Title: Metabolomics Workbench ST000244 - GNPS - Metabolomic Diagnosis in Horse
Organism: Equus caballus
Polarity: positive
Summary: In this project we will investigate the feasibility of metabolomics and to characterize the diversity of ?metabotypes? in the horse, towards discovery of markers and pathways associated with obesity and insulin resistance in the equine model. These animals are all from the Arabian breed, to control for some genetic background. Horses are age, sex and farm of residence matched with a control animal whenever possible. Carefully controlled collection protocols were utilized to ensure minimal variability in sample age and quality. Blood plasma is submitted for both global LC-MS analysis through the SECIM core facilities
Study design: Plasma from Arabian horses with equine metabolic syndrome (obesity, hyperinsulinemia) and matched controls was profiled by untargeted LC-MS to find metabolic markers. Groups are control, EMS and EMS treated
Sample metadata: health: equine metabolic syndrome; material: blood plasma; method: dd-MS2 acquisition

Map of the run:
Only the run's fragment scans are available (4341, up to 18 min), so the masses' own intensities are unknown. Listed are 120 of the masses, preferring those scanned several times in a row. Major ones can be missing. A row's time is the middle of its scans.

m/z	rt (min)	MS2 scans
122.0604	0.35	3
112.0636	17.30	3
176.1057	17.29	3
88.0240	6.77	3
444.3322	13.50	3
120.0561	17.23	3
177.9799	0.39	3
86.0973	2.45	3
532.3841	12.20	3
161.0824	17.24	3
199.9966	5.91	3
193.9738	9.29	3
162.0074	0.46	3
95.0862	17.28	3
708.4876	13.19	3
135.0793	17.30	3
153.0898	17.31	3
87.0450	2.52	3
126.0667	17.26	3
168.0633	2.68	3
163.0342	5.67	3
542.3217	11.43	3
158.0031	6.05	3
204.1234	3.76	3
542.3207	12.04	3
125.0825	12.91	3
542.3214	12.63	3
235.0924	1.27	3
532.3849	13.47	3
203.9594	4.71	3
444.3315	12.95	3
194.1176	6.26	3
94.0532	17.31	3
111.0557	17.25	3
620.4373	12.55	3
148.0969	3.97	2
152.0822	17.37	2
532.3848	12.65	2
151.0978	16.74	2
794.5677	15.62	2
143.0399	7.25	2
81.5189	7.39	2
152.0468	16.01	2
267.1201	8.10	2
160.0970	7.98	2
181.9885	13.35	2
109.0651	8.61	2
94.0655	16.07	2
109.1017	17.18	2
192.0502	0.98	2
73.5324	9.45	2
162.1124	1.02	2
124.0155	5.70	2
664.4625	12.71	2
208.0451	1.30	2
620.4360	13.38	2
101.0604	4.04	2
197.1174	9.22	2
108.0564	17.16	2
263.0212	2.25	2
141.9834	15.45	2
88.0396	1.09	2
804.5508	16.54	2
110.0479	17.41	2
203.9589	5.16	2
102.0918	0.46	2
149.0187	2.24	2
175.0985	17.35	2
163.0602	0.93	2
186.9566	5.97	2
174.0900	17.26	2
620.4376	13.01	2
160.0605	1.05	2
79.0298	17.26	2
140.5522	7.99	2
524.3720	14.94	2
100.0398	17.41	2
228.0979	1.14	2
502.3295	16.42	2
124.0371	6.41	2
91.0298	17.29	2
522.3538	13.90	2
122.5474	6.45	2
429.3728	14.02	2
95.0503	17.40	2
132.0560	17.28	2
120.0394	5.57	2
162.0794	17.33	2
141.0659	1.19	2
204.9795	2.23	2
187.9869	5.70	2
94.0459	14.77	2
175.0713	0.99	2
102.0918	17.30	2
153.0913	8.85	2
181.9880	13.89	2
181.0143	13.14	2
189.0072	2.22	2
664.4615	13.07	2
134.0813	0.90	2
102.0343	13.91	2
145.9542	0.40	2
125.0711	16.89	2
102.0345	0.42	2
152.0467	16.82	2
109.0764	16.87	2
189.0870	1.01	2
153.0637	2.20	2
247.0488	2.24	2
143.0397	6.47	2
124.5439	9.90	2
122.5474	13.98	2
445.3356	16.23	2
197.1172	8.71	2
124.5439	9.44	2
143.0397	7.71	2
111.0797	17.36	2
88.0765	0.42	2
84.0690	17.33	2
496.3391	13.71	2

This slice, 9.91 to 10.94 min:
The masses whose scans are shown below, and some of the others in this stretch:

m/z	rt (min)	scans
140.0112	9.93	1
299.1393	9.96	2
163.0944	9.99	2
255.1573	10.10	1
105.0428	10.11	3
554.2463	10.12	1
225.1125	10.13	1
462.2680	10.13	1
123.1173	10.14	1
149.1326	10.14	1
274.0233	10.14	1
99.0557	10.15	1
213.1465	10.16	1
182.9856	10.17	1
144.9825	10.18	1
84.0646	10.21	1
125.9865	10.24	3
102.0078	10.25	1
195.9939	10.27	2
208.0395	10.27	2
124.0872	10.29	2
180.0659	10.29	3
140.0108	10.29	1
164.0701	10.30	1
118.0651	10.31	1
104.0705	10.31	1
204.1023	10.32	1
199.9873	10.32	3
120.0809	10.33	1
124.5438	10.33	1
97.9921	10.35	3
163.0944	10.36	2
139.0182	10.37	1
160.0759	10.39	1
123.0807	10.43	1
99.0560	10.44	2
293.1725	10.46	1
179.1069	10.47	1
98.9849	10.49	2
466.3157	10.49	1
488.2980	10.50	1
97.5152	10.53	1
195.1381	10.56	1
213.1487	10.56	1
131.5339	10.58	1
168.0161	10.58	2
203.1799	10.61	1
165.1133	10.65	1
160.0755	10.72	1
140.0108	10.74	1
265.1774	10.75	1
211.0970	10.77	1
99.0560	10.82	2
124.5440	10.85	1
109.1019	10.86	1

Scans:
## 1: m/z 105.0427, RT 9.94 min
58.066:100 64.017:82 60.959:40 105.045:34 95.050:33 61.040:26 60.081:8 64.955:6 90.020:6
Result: Unknown.

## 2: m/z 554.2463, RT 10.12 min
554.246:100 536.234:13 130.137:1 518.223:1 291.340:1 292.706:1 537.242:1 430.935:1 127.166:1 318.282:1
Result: Formula candidates: C23H40NO14+ 0.42.

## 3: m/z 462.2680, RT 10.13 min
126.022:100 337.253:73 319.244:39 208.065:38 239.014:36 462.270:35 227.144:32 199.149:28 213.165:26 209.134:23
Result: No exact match. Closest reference: Taurodeoxycholic acid, CC(CCC(=O)NCCS(=O)(=O)O)C1CCC2C3CCC4CC(O)CCC4(C)C3CC(O)C12C ([M+H-2H2O]+ 464.2829), shifted by -2.0157 (-H2). That gives C26H40NO4S+. Treat the relationship as a lead only.
Peak formulas, by exact mass:
- 126.022: C2H8NO3S+
- 199.149: C15H19+
- 208.065: C7H14NO4S+
- 209.134: C16H17+
- 213.165: C16H21+
- 227.144: C16H19O+
- 319.244: C24H31+
- 337.253: C24H33O+
- 462.270: C26H40NO4S+ precursor

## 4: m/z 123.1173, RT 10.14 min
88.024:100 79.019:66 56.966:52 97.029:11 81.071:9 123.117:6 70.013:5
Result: Ion formula probably C9H15+. Some main peaks are unassigned, so the spectrum may be mixed.

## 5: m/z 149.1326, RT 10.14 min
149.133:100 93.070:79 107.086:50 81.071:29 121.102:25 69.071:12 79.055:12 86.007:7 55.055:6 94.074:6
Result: The ion is C11H17+.
Peak formulas, by exact mass:
- 55.055: C4H7+ (loss of C7H10)
- 69.071: C5H9+ (loss of C6H8)
- 79.055: C6H7+ (loss of C5H10)
- 81.071: C6H9+ (loss of C5H8)
- 93.070: C7H9+ (loss of C4H8)
- 107.086: C8H11+ (loss of C3H6)
- 121.102: C9H13+ (loss of C2H4)
- 149.133: C11H17+ precursor

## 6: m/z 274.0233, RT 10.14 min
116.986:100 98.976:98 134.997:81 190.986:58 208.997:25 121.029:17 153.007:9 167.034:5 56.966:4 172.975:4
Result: Probably not a sample metabolite as such: calcium adduct ion, CaC8H12NO7+.

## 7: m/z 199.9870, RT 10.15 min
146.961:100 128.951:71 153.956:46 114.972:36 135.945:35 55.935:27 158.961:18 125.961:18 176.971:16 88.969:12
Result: Reads as inorganic or metal-containing ion.

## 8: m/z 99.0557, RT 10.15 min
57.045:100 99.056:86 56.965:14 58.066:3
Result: Ion C4H7N2O+, likely [M+H]+ of C4H6N2O; structure open.
Peak formulas, by exact mass:
- 57.045: C2H5N2+ (loss of C2H2O)
- 99.056: C4H7N2O+ precursor
Possible structures for C4H6N2O [M+H]+ (probability):
- 3,5-dimethyl-1,2,4-oxadiazole, Cc1noc(C)n1 (12%)
- other (88%)

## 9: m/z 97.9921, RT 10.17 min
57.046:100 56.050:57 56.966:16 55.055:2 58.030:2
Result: No confident match or formula.

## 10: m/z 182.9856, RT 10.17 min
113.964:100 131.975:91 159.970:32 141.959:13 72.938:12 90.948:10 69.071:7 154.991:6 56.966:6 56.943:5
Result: Reads as inorganic or metal-containing ion.

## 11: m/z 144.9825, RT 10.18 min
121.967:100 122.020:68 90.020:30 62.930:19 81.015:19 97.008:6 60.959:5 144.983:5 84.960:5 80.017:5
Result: Reads as inorganic or metal-containing ion.

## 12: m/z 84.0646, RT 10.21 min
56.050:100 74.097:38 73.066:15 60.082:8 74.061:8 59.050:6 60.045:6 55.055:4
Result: No annotation.

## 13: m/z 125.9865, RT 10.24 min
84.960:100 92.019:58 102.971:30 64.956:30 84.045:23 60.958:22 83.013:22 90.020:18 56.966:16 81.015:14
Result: Reads as inorganic or metal-containing ion.

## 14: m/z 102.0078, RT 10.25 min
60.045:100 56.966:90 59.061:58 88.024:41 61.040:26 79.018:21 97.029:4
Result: Fragments with one fitting formula: 79.018 C5H3O+.

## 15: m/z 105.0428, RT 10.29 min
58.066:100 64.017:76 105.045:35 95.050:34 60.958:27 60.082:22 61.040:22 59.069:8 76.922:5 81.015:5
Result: Unknown.

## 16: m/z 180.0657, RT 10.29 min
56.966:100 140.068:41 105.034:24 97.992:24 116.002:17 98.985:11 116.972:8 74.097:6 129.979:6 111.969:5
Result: Ion formula probably C9H10NO3+. Some main peaks are unassigned, so the spectrum may be mixed.

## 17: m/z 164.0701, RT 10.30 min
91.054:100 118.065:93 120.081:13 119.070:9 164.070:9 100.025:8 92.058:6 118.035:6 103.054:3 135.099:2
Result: The ion is C9H10NO2+.
Peak formulas, by exact mass:
- 91.054: C7H7+ (loss of C2H3NO2)
- 118.065: C8H8N+ (loss of CH2O2)
- 120.081: C8H10N+ (loss of CO2)
- 164.070: C9H10NO2+ precursor

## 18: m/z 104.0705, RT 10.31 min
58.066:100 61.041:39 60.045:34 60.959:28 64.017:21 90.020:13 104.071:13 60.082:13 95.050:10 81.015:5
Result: Ion C4H10NO2+, likely [M+H]+ of C4H9NO2; structure open.
Peak formulas, by exact mass:
- 58.066: C3H8N+ (loss of CH2O2)
- 60.045: C2H6NO+ (loss of C2H4O)
- 60.082: C3H10N+ (loss of CO2)
- 104.071: C4H10NO2+ precursor
Possible structures for C4H9NO2 [M+H]+ (probability):
- 2-aminobutyric acid, CCC(N)C(=O)O (23%)
- Dimethylglycine, CN(C)CC(=O)O (5%)
- N-Methyl-alanine, CNC(C)C(=O)O (4%)
- N-Ethylglycine, CCNCC(=O)O (4%)
- other (64%)

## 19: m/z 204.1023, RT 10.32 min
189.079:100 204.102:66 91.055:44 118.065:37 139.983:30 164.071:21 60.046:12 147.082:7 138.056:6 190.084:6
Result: Ion C12H14NO2+, likely [M+H]+ of C12H13NO2; structure open.
Peak formulas, by exact mass:
- 60.046: C2H6NO+
- 91.055: C7H7+
- 118.065: C8H8N+ (loss of C4H6O2)
- 138.056: C7H8NO2+ (loss of C5H6)
- 147.082: C10H11O+ (loss of C2H3NO)
- 164.071: C9H10NO2+ (loss of C3H4)
- 189.079: C11H11NO2+•
- 204.102: C12H14NO2+ precursor

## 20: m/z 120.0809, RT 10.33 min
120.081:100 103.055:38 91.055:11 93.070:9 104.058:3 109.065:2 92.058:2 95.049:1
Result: The ion is C8H10N+.
Peak formulas, by exact mass:
- 91.055: C7H7+ (loss of CH3N)
- 93.070: C7H9+ (loss of HCN)
- 103.055: C8H7+ (loss of NH3)
- 120.081: C8H10N+ precursor

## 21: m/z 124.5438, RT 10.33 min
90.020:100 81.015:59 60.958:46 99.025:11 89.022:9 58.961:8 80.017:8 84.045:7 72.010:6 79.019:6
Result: No annotation.

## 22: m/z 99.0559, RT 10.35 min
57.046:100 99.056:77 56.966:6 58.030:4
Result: Ion C4H7N2O+, likely [M+H]+ of C4H6N2O; structure open.
Peak formulas, by exact mass:
- 57.046: C2H5N2+ (loss of C2H2O)
- 99.056: C4H7N2O+ precursor
Possible structures for C4H6N2O [M+H]+ (probability):
- 3,5-dimethyl-1,2,4-oxadiazole, Cc1noc(C)n1 (12%)
- other (88%)

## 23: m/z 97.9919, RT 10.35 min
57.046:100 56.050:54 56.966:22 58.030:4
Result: Not annotated.

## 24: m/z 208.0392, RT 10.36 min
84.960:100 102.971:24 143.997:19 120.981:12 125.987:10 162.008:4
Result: Probably not a sample metabolite as such: calcium adduct ion, CaC7H10N3O2+.

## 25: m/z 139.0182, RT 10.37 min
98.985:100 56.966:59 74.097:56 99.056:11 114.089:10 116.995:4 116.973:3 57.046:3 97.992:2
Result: Reads as inorganic or metal-containing ion.

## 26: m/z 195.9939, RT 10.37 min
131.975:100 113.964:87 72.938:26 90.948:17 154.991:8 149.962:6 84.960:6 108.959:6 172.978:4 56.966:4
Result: Reads as inorganic or metal-containing ion.

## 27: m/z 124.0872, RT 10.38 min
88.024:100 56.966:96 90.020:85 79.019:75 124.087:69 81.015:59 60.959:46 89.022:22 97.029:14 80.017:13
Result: Ion formula probably C6H10N3+. This scan alone may not settle the call. Some main peaks are unassigned, so the spectrum may be mixed.

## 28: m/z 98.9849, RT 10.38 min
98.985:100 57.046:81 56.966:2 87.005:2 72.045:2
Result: Ion formula probably C2H4KO2+. This spectrum alone may not be enough to confirm it.

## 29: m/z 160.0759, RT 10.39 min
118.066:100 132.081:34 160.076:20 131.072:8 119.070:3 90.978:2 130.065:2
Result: The ion is C10H10NO+. Class: Indoles and derivatives.
Peak formulas, by exact mass:
- 118.066: C8H8N+ (loss of C2H2O)
- 132.081: C9H10N+ (loss of CO)
- 160.076: C10H10NO+ precursor

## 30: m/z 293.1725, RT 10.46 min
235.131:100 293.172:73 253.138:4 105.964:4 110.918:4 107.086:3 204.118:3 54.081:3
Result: Ion formula probably C15H26NaO4+.
Peak formulas, by exact mass:
- 235.131: C12H20NaO3+ (loss of C3H6O)
- 293.172: C15H26NaO4+ precursor

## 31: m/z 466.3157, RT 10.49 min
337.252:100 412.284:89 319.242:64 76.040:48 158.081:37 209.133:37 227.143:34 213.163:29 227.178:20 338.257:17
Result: Level 2: glycocholic acid | C26H43NO6 | [M+H]+ | CC12C(O)CC3C(C(O)CC4CC(O)CCC43C)C1CCC2C(C)CCC(=O)NCC(=O)O. Class: Steroids and steroid derivatives.
Peak formulas, by exact mass:
- 76.040: C2H6NO2+
- 158.081: C7H12NO3+ from *C(C)CCC(=O)NCC(=O)O
- 209.133: C16H17+
- 213.163: C16H21+
- 227.143: C16H19O+
- 319.242: C24H31+
- 337.252: C24H33O+

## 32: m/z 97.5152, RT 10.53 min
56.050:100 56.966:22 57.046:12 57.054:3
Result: No confident match or formula.

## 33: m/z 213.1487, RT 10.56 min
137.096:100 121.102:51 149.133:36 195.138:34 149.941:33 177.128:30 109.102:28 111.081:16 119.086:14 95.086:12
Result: The ion is C12H21O3+.
Peak formulas, by exact mass:
- 95.086: C7H11+
- 109.102: C8H13+
- 111.081: C7H11O+
- 119.086: C9H11+
- 121.102: C9H13+ (loss of C3H8O3)
- 137.096: C9H13O+ (loss of C3H8O2)
- 149.133: C11H17+ (loss of CH2O2 + H2O)
- 177.128: C12H17O+ (loss of 2 H2O)
- 195.138: C12H19O2+ (loss of H2O)

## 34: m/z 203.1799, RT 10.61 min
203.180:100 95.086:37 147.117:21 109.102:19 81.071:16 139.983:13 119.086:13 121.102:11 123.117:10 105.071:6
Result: The ion is C15H23+.
Peak formulas, by exact mass:
- 81.071: C6H9+
- 95.086: C7H11+
- 105.071: C8H9+ (loss of C7H14)
- 109.102: C8H13+ (loss of C7H10)
- 119.086: C9H11+ (loss of C6H12)
- 121.102: C9H13+ (loss of C6H10)
- 123.117: C9H15+ (loss of C6H8)
- 147.117: C11H15+ (loss of C4H8)
- 203.180: C15H23+ precursor

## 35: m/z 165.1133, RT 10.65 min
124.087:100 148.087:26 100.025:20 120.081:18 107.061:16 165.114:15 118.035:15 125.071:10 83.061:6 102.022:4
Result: The ion is C8H13N4+.
Peak formulas, by exact mass:
- 83.061: C4H7N2+ (loss of C4H6N2)
- 107.061: C6H7N2+ (loss of C2H6N2)
- 124.087: C6H10N3+ (loss of C2H3N)
- 148.087: C8H10N3+ (loss of NH3)
- 165.114: C8H13N4+ precursor

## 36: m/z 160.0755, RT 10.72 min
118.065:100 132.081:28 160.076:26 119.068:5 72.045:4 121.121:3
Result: Ion C10H10NO+, likely [M+H]+ of C10H9NO; structure open.
Peak formulas, by exact mass:
- 72.045: C3H6NO+ (loss of C7H4)
- 118.065: C8H8N+ (loss of C2H2O)
- 132.081: C9H10N+ (loss of CO)
- 160.076: C10H10NO+ precursor
Possible structures for C10H9NO [M+H]+ (probability):
- Indole-3-acetaldehyde, O=CCc1c[nH]c2ccccc12 (34%)
- other (66%)

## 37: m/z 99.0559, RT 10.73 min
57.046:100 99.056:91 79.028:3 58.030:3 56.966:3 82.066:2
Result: Ion C4H7N2O+, likely [M+H]+ of C4H6N2O; structure open.
Peak formulas, by exact mass:
- 57.046: C2H5N2+ (loss of C2H2O)
- 99.056: C4H7N2O+ precursor
Possible structures for C4H6N2O [M+H]+ (probability):
- 3,5-dimethyl-1,2,4-oxadiazole, Cc1noc(C)n1 (12%)
- other (88%)

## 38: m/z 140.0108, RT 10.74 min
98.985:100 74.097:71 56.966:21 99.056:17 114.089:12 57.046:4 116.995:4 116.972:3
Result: Ion formula probably C2H7NO4P+. This spectrum alone may not be enough to confirm it.

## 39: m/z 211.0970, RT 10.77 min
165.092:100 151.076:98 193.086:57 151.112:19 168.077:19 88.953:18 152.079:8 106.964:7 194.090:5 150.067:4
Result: Tentatively 3-(3,5-dimethoxyphenyl)propanoic acid, COc1cc(CCC(=O)O)cc(OC)c1 or a related isomer (C11H14O4, [M+H]+). Class: Phenylpropanoic acids.
Peak formulas, by exact mass:
- 151.076: C9H11O2+ (loss of C2H4O2)
- 165.092: C10H13O2+ (loss of CH2O2)
- 193.086: C11H13O3+ (loss of H2O)
Possible structures for C11H14O4 [M+H]+ (probability):
- 3-(3,5-dimethoxyphenyl)propanoic acid, COc1cc(CCC(=O)O)cc(OC)c1 (38%)
- other (62%)

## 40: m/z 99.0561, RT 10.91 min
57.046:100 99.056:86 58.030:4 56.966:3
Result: Ion C4H7N2O+, likely [M+H]+ of C4H6N2O; structure open.
Peak formulas, by exact mass:
- 57.046: C2H5N2+ (loss of C2H2O)
- 58.030: C2H4NO+ (loss of C2H3N)
- 99.056: C4H7N2O+ precursor
Possible structures for C4H6N2O [M+H]+ (probability):
- 3,5-dimethyl-1,2,4-oxadiazole, Cc1noc(C)n1 (12%)
- other (88%)

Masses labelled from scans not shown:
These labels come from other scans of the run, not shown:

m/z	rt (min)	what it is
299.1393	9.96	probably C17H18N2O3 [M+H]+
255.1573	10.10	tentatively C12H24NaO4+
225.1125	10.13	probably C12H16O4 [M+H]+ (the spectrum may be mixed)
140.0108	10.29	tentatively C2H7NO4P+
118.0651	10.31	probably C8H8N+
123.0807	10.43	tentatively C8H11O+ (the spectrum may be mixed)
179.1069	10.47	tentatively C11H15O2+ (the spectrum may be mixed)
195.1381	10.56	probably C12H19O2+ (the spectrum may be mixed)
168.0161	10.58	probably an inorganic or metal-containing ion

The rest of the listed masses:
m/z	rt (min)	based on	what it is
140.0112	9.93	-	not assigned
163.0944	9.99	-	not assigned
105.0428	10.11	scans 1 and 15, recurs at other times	not assigned (perhaps background, or a peak's tail)
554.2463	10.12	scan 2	not assigned
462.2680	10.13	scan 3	C26H40NO4S+
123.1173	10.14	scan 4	tentatively C9H15+ (the spectrum may be mixed)
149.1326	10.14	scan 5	C11H17+
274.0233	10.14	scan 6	probably a calcium adduct ion
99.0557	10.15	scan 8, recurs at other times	probably C4H6N2O [M+H]+ (perhaps background, or a peak's tail)
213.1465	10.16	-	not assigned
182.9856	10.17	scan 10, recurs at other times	probably an inorganic or metal-containing ion (perhaps background, or a peak's tail)
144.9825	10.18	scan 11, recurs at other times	probably an inorganic or metal-containing ion (perhaps background, or a peak's tail)
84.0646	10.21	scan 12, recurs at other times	not assigned (perhaps background, or a peak's tail)
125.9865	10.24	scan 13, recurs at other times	probably an inorganic or metal-containing ion (perhaps background, or a peak's tail)
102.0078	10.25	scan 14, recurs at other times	not assigned (perhaps background, or a peak's tail)
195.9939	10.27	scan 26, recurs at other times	probably an inorganic or metal-containing ion (perhaps background, or a peak's tail)
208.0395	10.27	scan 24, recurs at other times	probably a calcium adduct ion (perhaps background, or a peak's tail)
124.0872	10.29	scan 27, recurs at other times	tentatively C6H10N3+ (the spectrum may be mixed) (perhaps background, or a peak's tail)
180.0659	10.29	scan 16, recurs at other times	tentatively C9H10NO3+ (the spectrum may be mixed) (perhaps background, or a peak's tail)
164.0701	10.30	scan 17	C9H10NO2+
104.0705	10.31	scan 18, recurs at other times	probably C4H9NO2 [M+H]+ (perhaps background, or a peak's tail)
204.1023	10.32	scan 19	probably C12H13NO2 [M+H]+
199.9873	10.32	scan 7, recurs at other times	probably an inorganic or metal-containing ion (perhaps background, or a peak's tail)
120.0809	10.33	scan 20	C8H10N+
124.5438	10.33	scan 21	not assigned
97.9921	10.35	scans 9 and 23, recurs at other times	not assigned (perhaps background, or a peak's tail)
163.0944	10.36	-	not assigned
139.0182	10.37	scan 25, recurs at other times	probably an inorganic or metal-containing ion (perhaps background, or a peak's tail)
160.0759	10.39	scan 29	C10H10NO+
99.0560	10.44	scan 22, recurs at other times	probably C4H6N2O [M+H]+ (perhaps background, or a peak's tail)
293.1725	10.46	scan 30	tentatively C15H26NaO4+
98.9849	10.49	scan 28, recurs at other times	tentatively C2H4KO2+ (perhaps background, or a peak's tail)
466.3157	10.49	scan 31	putatively glycocholic acid, C26H43NO6 [M+H]+
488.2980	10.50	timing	probably [M+Na]+ of the molecule that gives 466.3157 (putatively glycocholic acid)
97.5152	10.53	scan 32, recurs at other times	not assigned (perhaps background, or a peak's tail)
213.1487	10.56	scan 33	C12H21O3+
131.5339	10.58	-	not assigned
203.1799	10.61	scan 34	C15H23+
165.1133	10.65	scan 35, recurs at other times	C8H13N4+ (perhaps background, or a peak's tail)
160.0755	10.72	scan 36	probably C10H9NO [M+H]+
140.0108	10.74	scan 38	tentatively C2H7NO4P+
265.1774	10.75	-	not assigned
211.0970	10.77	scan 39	tentatively 3-(3,5-dimethoxyphenyl)propanoic acid or an isomer, C11H14O4 [M+H]+
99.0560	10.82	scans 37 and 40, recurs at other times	probably C4H6N2O [M+H]+ (perhaps background, or a peak's tail)
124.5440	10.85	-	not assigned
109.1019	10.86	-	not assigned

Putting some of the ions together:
- At 10.49 min, 2 masses probably come from one molecule, putatively glycocholic acid (C26H43NO6): 466.3157 [M+H]+ and 488.2980 [M+Na]+.